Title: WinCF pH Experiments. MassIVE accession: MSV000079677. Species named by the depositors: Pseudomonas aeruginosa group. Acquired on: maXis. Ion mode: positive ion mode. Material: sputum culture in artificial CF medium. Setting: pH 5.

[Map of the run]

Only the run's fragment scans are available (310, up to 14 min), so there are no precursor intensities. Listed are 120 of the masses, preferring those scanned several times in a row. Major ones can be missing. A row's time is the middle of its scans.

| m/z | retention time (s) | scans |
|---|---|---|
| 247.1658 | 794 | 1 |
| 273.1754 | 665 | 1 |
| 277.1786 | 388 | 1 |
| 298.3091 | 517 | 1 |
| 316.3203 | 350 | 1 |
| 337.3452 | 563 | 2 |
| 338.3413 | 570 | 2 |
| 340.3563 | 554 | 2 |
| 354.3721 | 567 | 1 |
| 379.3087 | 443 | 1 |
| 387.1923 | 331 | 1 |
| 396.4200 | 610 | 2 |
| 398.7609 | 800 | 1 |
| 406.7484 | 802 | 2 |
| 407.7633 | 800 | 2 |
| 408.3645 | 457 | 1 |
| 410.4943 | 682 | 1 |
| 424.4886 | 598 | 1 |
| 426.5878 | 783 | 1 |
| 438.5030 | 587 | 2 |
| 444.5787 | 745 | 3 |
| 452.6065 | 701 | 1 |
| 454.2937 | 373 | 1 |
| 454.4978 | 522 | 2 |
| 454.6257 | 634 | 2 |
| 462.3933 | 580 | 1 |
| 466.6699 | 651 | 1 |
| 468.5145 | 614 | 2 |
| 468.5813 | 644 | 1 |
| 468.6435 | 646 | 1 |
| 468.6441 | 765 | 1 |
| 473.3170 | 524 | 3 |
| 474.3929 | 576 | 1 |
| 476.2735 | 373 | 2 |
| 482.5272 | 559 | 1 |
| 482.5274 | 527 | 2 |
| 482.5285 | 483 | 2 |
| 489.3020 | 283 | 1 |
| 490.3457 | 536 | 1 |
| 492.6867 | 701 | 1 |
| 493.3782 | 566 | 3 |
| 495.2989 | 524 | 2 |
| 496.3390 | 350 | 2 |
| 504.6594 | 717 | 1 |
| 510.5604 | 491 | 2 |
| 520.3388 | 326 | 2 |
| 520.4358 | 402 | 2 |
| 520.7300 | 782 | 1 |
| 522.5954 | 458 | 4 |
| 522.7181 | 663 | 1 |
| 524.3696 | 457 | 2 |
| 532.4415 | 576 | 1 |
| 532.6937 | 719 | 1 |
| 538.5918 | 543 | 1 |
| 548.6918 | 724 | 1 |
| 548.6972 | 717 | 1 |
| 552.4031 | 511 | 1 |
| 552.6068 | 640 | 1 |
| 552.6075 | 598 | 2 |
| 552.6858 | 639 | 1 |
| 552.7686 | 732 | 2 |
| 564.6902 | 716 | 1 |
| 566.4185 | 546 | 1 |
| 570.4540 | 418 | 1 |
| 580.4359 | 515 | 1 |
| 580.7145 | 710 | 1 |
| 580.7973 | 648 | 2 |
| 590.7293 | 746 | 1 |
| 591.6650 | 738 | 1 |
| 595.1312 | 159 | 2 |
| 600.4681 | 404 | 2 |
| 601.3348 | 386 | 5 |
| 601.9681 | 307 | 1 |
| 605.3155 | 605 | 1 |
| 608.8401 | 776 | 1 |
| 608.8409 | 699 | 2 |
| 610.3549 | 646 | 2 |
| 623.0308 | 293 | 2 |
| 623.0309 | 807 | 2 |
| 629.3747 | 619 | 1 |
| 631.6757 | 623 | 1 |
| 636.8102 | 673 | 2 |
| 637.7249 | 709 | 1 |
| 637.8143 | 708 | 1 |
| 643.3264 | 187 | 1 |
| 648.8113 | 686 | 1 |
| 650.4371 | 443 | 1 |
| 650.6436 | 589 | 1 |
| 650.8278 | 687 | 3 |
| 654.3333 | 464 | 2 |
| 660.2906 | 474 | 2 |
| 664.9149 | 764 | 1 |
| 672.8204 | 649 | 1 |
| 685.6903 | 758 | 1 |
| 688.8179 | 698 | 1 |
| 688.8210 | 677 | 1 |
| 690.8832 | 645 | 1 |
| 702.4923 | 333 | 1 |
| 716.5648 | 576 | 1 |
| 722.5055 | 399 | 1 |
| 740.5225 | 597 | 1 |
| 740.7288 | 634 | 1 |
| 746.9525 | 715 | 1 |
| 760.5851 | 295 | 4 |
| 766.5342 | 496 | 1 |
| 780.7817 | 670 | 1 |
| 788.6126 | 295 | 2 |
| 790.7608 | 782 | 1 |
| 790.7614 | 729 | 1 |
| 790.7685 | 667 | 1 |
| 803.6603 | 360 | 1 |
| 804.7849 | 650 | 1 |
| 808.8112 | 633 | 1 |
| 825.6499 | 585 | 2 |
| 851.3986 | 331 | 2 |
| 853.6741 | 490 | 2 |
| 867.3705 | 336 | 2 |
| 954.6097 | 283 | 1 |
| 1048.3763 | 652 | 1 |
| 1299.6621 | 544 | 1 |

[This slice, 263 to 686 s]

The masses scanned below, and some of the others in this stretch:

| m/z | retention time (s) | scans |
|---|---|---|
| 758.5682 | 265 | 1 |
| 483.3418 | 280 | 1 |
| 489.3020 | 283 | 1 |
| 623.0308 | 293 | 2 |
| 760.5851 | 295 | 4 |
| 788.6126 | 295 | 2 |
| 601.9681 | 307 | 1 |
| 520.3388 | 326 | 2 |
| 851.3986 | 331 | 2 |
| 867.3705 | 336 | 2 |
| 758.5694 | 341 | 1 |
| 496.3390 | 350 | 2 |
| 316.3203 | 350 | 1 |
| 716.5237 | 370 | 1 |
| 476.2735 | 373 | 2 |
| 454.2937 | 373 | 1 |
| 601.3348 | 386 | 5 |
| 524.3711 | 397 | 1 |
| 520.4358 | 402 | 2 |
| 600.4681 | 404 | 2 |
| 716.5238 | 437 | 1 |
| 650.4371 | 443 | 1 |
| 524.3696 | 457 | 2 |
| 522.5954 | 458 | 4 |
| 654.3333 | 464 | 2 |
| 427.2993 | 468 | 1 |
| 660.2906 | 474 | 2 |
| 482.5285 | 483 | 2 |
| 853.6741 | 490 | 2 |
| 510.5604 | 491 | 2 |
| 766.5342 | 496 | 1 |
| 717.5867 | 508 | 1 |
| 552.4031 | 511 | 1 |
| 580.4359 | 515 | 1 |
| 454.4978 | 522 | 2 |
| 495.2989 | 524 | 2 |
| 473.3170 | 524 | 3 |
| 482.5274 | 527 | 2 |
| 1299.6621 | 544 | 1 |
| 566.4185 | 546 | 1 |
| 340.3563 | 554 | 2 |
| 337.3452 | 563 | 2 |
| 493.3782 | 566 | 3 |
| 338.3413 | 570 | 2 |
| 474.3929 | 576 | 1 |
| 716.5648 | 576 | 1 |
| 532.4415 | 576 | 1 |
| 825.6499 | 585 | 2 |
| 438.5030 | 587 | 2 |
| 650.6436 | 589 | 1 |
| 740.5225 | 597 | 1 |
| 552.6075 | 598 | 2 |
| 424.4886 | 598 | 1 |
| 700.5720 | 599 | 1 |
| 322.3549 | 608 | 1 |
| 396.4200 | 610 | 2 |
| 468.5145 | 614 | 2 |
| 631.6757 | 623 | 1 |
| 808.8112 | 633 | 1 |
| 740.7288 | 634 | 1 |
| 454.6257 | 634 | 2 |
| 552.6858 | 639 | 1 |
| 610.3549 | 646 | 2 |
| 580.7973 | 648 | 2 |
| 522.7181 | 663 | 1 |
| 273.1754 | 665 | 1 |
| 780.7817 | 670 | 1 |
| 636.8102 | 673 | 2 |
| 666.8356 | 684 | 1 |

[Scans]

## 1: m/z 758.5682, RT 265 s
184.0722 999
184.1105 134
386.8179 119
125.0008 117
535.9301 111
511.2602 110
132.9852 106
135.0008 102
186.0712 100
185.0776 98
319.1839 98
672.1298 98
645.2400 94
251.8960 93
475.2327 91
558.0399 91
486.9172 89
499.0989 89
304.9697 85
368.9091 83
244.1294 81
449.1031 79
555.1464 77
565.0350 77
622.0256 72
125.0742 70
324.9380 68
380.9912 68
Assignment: Level 3: PC 34:2 | C42H80NO8P | [M+H]+.
Peak formulas, by exact mass:
  244.1294 = C8H23NO5P+
  184.1105 = C6H19NO3P+
  184.0722 = C5H15NO4P+

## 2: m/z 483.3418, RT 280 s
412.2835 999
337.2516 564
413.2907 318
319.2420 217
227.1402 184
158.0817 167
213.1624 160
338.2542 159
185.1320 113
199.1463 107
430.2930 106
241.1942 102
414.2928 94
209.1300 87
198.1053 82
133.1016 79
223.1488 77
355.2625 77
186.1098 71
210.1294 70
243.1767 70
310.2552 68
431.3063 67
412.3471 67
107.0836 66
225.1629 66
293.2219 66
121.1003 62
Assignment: Level 3: C26H43NO6 | [M+NH4]+ | glycocholic acid or isomer | CC(CCC(=O)NCC(=O)O)C1CCC2C3C(O)CC4CC(O)CCC4(C)C3CC(O)C12C.
Peak formulas, by exact mass:
  430.2930 = C26H40NO4+
  413.2907 = C23H41O6+
  412.2835 = C26H38NO3+
  337.2516 = C24H33O+
  319.2420 = C24H31+
  293.2219 = C17H29N2O2+
  241.1942 = C18H25+
  227.1402 = C11H19N2O3+
  225.1629 = C17H21+
  223.1488 = C17H19+
  213.1624 = C16H21+
  185.1320 = C14H17+
  158.0817 = C7H12NO3+
  133.1016 = C10H13+
  121.1003 = C9H13+

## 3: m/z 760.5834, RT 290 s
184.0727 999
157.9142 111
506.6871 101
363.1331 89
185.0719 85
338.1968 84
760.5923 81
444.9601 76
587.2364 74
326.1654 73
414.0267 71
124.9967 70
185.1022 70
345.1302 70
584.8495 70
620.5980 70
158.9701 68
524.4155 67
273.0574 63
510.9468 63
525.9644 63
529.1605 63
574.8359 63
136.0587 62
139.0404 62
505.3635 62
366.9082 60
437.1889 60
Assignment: [M+H]+ of PC 34:1, C42H82NO8P (rule-based lipid annotation).
Peak formulas, by exact mass:
  760.5923 = C42H83NO8P+ precursor
  620.5980 = C40H78NO3+
  505.3635 = C27H54O6P+
  338.1968 = C18H28NO5+
  184.0727 = C5H15NO4P+

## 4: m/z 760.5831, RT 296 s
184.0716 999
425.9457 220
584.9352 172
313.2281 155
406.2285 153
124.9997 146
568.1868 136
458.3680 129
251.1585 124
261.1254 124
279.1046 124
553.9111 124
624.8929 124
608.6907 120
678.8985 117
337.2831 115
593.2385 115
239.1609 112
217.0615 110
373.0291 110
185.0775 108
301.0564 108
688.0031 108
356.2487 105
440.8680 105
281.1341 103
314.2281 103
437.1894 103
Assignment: Level 3: PC 34:1 | C42H82NO8P | [M+H]+.
Peak formulas, by exact mass:
  217.0615 = C9H14O4P+
  124.9997 = C2H6O4P+

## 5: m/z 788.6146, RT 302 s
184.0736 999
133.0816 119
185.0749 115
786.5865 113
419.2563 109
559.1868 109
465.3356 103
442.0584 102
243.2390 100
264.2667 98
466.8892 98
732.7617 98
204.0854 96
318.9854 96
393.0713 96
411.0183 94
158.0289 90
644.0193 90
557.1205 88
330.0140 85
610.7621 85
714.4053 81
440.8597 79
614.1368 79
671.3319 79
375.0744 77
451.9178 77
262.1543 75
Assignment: Lipid: PC 36:1 (C44H86NO8P, [M+H]+). Sum composition; the individual chains are not resolved.
Peak formulas, by exact mass:
  465.3356 = C24H50O6P+
  264.2667 = C18H34N+
  204.0854 = C8H14NO5+
  184.0736 = C5H15NO4P+

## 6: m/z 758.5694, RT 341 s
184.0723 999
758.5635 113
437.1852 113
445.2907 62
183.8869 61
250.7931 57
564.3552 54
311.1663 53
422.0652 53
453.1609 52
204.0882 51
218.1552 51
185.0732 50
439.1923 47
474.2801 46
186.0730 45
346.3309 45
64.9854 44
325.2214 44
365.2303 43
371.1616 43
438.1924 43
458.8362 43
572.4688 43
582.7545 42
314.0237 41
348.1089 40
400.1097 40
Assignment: C42H81NO8P+; most likely C42H80NO8P as [M+H]+. No structure assigned.
Peak formulas, by exact mass:
  758.5635 = C42H81NO8P+ precursor
  445.2907 = C20H46O8P+
  365.2303 = C21H33O5+
  346.3309 = C20H44NO3+
  184.0723 = C5H15NO4P+

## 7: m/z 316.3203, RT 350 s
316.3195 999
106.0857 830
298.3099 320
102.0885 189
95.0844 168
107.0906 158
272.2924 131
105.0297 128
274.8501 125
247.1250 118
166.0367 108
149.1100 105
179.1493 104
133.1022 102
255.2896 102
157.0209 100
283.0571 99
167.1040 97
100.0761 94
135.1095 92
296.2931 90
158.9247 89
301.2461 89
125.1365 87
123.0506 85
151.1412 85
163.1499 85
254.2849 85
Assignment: Ion formula probably C19H42NO2+.

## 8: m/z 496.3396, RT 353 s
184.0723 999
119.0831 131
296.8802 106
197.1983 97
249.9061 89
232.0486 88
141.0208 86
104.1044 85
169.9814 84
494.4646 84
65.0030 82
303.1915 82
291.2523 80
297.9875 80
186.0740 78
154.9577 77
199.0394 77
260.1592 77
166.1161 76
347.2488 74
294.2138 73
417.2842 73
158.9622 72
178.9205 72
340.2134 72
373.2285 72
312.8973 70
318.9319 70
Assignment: Ion formula C24H51NO7P+; adduct and structure open.
Peak formulas, by exact mass:
  291.2523 = C16H35O4+
  184.0723 = C5H15NO4P+
  65.0030 = C4HO+

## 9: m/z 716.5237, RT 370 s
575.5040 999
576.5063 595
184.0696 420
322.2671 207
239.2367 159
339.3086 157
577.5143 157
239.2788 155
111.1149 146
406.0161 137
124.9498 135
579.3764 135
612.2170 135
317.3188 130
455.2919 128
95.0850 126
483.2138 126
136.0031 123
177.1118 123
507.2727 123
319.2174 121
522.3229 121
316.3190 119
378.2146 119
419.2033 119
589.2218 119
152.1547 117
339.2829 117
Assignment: Ion formula C39H75NO8P+; adduct and structure open.

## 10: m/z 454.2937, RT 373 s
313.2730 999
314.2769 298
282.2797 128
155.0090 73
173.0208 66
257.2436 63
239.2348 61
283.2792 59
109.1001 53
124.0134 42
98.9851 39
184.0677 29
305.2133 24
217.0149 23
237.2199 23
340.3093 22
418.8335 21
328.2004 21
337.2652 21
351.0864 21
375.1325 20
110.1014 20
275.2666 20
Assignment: Level 3: LPE 16:0 | C21H44NO7P | [M+H]+.
Peak formulas, by exact mass:
  313.2730 = C19H37O3+
  282.2797 = C18H36NO+
  173.0208 = C3H10O6P+
  109.1001 = C8H13+

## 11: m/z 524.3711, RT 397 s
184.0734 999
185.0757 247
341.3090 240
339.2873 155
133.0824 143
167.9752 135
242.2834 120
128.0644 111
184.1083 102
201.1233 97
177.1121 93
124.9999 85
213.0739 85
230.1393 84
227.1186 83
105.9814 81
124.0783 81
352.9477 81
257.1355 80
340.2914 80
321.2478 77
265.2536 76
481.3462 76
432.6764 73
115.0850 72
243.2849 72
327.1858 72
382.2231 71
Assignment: lysophosphatidylcholine; LPC 18:0; C26H54NO7P; [M+H]+. The spectrum gives chain length, not branching or attachment site.
Peak formulas, by exact mass:
  341.3090 = C24H39N+•
  339.2873 = C21H39O3+
  265.2536 = C18H33O+
  242.2834 = C16H36N+
  230.1393 = C11H20NO4+
  184.1083 = C6H19NO3P+
  184.0734 = C5H15NO4P+
  124.9999 = C2H6O4P+

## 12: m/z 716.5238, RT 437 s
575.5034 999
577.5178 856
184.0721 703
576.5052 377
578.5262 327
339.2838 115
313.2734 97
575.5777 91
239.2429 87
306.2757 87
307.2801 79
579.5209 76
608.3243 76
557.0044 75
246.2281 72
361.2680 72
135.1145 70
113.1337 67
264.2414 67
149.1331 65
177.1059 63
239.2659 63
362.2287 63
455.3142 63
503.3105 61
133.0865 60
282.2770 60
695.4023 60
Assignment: Ion formula C39H75NO8P+; adduct and structure open. Likely class: Glycerophospholipids.
Peak formulas, by exact mass:
  577.5178 = C37H69O4+
  575.5034 = C37H67O4+
  503.3105 = C26H48O7P+
  455.3142 = C22H48O7P+
  313.2734 = C19H37O3+
  282.2770 = C18H36NO+
  184.0721 = C5H15NO4P+
  149.1331 = C11H17+

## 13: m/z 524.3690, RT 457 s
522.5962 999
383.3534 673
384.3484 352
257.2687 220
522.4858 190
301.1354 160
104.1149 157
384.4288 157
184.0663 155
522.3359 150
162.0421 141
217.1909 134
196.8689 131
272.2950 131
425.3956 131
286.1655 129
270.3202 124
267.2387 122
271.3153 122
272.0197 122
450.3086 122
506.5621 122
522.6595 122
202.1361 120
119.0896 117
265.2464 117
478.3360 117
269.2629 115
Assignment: [M+H]+ of LPE 21:0, C26H54NO7P (rule-based lipid annotation).
Peak formulas, by exact mass:
  384.3484 = C23H46NO3+
  383.3534 = C24H47O3+
  272.2950 = C17H38NO+

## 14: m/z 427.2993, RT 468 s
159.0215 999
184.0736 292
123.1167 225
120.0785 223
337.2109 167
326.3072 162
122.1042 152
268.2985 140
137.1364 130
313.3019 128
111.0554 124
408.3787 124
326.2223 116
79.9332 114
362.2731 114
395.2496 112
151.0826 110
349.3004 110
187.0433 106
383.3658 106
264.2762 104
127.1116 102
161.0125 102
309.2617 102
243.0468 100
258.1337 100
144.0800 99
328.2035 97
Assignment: Low-mass fragments fit 144.0800 C10H10N+, 123.1167 C9H15+, 111.0554 C5H7N2O+.

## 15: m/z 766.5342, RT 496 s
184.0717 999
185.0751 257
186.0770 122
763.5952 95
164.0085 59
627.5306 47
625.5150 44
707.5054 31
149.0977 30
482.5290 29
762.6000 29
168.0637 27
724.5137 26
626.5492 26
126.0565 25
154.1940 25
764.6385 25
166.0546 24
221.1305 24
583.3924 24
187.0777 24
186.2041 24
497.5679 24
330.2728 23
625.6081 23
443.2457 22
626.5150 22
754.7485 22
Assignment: Ion formula probably C43H77NO8P+. Likely class: Glycerophospholipids.
Peak formulas, by exact mass:
  627.5306 = C41H71O4+

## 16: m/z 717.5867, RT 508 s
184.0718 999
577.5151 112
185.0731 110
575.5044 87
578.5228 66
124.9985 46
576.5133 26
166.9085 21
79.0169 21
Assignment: Lipid: SM 35:1;O2 (C40H81N2O6P, [M+H]+).
Peak formulas, by exact mass:
  578.5228 = C33H73NO4P+
  124.9985 = C4HN2O3+

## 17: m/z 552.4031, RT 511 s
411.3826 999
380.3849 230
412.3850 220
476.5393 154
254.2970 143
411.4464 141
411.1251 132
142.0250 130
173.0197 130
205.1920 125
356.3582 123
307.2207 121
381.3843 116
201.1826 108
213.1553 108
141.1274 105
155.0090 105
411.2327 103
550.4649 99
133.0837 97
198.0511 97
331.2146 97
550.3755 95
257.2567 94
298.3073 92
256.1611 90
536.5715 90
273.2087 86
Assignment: Level 3: LPE 23:0 | C28H58NO7P | [M+H]+.
Peak formulas, by exact mass:
  411.3826 = C26H51O3+
  198.0511 = C5H13NO5P+
  173.0197 = C3H10O6P+
  142.0250 = C6H6O4+•
  141.1274 = C9H17O+

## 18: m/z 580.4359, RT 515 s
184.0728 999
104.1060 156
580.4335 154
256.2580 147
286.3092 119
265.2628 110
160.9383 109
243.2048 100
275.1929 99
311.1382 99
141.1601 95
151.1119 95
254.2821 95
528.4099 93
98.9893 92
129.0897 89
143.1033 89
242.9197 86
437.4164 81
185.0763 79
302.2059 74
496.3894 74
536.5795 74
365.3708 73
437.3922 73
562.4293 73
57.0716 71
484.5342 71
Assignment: Lipid: LPC 22:0 (C30H62NO7P, [M+H]+).
Peak formulas, by exact mass:
  580.4335 = C30H63NO7P+ precursor
  496.3894 = C29H55NO3P+
  286.3092 = C18H40NO+
  184.0728 = C5H15NO4P+
  151.1119 = C10H15O+
  104.1060 = C5H14NO+

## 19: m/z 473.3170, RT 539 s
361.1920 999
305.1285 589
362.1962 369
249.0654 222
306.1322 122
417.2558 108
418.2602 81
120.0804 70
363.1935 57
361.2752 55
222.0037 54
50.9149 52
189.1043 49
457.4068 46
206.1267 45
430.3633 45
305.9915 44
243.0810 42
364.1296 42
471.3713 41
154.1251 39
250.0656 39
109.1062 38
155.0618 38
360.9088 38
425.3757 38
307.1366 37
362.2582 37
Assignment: C29H46O3P+; most likely C29H45O3P as [M+H]+. No structure assigned.
Structure candidates for C29H45O3P [M+H]+, most likely first:
  CC(C)(C)c1ccc(OP(C)(=O)Oc2ccc(C(C)(C)C)cc2C(C)(C)C)c(C(C)(C)C)c1, p=0.25
  bis(2,4-ditert-butylphenyl) methyl phosphite, COP(Oc1ccc(C(C)(C)C)cc1C(C)(C)C)Oc1ccc(C(C)(C)C)cc1C(C)(C)C, p=0.14
  Cc1cc(C(C)(C)C)c(OP(O)Oc2ccc(C(C)(C)C)cc2C(C)(C)C)c(C(C)(C)C)c1, p=0.11
  not listed, p=0.50
Peak formulas, by exact mass:
  417.2558 = C25H38O3P+
  361.1920 = C21H30O3P+
  305.1285 = C17H22O3P+

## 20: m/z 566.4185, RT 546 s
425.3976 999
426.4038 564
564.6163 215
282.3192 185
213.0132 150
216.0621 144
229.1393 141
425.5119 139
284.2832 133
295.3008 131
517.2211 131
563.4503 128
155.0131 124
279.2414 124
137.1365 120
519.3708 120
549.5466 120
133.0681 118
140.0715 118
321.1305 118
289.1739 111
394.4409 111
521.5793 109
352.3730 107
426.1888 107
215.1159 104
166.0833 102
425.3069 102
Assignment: Lipid: LPE 24:0 (C29H60NO7P, [M+H]+).
Peak formulas, by exact mass:
  425.3976 = C27H53O3+
  394.4409 = C27H56N+
  295.3008 = C20H39O+
  216.0621 = C5H15NO6P+
  140.0715 = C7H10NO2+

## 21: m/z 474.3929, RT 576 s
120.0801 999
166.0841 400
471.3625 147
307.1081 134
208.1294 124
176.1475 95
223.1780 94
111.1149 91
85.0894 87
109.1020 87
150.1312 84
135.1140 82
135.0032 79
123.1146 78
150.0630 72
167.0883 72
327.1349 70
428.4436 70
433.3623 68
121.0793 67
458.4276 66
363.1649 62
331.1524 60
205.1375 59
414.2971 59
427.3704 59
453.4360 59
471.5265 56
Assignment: Ion formula C30H52NO3+; adduct and structure open. Likely class: Carboxylic acids and derivatives.
Peak formulas, by exact mass:
  120.0801 = C8H10N+
  109.1020 = C8H13+

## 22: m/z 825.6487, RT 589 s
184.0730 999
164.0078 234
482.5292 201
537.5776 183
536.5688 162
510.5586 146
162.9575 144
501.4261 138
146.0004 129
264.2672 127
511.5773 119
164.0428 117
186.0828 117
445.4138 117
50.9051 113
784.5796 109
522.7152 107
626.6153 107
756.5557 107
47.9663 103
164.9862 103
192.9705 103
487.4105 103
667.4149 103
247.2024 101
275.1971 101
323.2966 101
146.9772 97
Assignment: Ion formula probably C47H90N2O7P+.

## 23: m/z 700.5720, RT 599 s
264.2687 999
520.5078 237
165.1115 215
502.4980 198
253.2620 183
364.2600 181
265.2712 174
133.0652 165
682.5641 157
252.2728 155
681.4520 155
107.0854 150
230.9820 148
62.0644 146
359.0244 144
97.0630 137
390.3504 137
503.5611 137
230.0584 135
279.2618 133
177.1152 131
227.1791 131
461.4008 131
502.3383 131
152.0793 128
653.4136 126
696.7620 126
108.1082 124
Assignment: Lipid: HexCer 18:1;O2/16:0 (C40H77NO8, [M+H]+). Double-bond positions are not determined.
Peak formulas, by exact mass:
  682.5641 = C40H76NO7+
  520.5078 = C34H66NO2+
  502.4980 = C34H64NO+
  502.3383 = C26H48NO8+
  390.3504 = C26H46O2+•
  364.2600 = C22H36O4+•
  264.2687 = C18H34N+
  227.1791 = C17H23+
  177.1152 = C11H15NO+•
  165.1115 = C7H17O4+
  133.0652 = C9H9O+
  107.0854 = C8H11+

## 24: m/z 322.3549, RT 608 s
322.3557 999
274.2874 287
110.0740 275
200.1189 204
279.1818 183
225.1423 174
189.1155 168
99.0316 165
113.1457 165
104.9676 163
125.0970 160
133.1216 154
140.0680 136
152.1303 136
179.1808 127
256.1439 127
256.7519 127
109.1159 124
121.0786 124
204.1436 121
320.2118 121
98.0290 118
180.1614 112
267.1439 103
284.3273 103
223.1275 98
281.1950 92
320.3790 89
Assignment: No confident match or formula.

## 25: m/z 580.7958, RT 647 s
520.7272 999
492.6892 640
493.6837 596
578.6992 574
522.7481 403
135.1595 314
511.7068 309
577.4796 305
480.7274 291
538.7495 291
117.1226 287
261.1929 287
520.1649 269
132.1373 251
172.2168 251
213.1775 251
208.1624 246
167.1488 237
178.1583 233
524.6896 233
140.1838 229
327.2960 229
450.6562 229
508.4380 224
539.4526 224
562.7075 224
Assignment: Neutral losses: C3H6 to 538.7495. Low-mass fragments fit 132.1373 C7H18NO+.

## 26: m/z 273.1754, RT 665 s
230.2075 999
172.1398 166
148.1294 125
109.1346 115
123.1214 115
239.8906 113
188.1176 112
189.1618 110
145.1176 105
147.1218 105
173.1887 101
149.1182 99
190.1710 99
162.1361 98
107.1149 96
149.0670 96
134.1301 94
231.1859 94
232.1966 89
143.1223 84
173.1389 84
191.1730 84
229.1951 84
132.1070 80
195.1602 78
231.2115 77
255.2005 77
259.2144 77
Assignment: Low-mass fragments fit 173.1389 C7H17N4O+.

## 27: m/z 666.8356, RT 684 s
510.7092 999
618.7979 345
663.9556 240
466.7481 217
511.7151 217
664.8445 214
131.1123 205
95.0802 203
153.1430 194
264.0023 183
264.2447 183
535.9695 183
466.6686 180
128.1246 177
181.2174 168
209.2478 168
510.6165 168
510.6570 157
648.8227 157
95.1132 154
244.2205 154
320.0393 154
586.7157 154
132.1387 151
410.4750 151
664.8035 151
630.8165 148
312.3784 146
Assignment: Neutral losses: H2O to 648.8227, 2 H2O to 630.8165. Low-mass fragments fit 132.1387 C7H18NO+.

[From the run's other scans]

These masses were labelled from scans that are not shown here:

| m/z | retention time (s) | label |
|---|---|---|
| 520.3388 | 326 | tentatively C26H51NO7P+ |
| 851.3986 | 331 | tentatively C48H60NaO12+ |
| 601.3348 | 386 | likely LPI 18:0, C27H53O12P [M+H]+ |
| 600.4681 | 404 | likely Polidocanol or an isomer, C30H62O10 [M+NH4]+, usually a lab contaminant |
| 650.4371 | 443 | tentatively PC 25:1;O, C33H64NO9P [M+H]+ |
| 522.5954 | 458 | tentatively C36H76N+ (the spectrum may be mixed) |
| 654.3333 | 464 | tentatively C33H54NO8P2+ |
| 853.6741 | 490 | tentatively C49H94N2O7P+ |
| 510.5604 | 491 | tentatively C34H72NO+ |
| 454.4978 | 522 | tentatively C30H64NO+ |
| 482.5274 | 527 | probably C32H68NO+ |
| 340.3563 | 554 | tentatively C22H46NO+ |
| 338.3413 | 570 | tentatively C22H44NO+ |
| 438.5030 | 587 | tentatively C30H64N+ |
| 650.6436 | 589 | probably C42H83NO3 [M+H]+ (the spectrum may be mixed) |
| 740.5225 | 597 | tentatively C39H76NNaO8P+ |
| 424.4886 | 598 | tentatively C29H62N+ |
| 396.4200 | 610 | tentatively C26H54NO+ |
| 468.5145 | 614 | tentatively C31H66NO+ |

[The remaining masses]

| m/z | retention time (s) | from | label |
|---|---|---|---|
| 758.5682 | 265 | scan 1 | PC 34:2, C42H80NO8P [M+H]+ |
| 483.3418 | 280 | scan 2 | tentatively glycocholic acid or an isomer, C26H43NO6 [M+NH4]+ |
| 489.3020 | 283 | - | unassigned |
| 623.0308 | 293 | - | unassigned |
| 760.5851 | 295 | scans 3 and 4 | PC 34:1, C42H82NO8P [M+H]+ |
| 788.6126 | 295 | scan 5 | PC 36:1, C44H86NO8P [M+H]+ |
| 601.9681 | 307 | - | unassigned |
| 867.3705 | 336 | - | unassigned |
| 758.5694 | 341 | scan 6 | probably C42H80NO8P [M+H]+ |
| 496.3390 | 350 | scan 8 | C24H51NO7P+ |
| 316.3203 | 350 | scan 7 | tentatively C19H42NO2+ |
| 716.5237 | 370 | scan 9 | probably C39H75NO8P+ |
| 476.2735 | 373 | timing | probably [M+Na]+ of the molecule that gives 454.2937 (LPE 16:0) |
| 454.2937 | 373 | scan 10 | LPE 16:0, C21H44NO7P [M+H]+ |
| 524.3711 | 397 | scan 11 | LPC 18:0, C26H54NO7P [M+H]+ |
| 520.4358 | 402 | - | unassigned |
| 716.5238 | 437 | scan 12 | C39H75NO8P+ |
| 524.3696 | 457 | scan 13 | LPE 21:0, C26H54NO7P [M+H]+ |
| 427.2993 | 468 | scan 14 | unassigned |
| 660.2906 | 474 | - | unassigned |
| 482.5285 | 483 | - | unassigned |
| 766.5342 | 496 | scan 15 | tentatively C43H77NO8P+ |
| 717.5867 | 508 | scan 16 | SM 35:1;O2, C40H81N2O6P [M+H]+ |
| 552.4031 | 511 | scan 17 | LPE 23:0, C28H58NO7P [M+H]+ |
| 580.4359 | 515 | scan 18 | LPC 22:0, C30H62NO7P [M+H]+ |
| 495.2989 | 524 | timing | probably [M+Na]+ of the molecule that gives 473.3170 (C29H45O3P) |
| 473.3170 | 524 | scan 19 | probably C29H45O3P [M+H]+ |
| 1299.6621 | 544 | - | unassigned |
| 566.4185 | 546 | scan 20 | LPE 24:0, C29H60NO7P [M+H]+ |
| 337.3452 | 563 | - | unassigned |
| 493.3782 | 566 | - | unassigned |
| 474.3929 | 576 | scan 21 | C30H52NO3+ |
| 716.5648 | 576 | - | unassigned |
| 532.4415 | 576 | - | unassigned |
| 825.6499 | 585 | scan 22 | tentatively C47H90N2O7P+ |
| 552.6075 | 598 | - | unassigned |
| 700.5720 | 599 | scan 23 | HexCer 18:1;O2/16:0, C40H77NO8 [M+H]+ |
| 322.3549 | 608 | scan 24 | unassigned |
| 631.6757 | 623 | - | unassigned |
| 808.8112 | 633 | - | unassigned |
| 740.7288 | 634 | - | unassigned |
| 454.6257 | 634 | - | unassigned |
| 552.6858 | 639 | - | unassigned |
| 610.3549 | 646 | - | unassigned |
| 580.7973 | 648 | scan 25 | unassigned |
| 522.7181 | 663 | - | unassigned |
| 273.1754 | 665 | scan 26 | unassigned |
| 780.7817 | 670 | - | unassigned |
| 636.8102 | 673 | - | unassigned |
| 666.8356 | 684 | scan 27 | unassigned |

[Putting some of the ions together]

- At 373 s, 2 masses probably come from one molecule, LPE 16:0 (C21H44NO7P): 454.2937 [M+H]+ and 476.2735 [M+Na]+.
- At 524 s, 2 masses probably come from one molecule, C29H45O3P: 473.3170 [M+H]+ and 495.2989 [M+Na]+.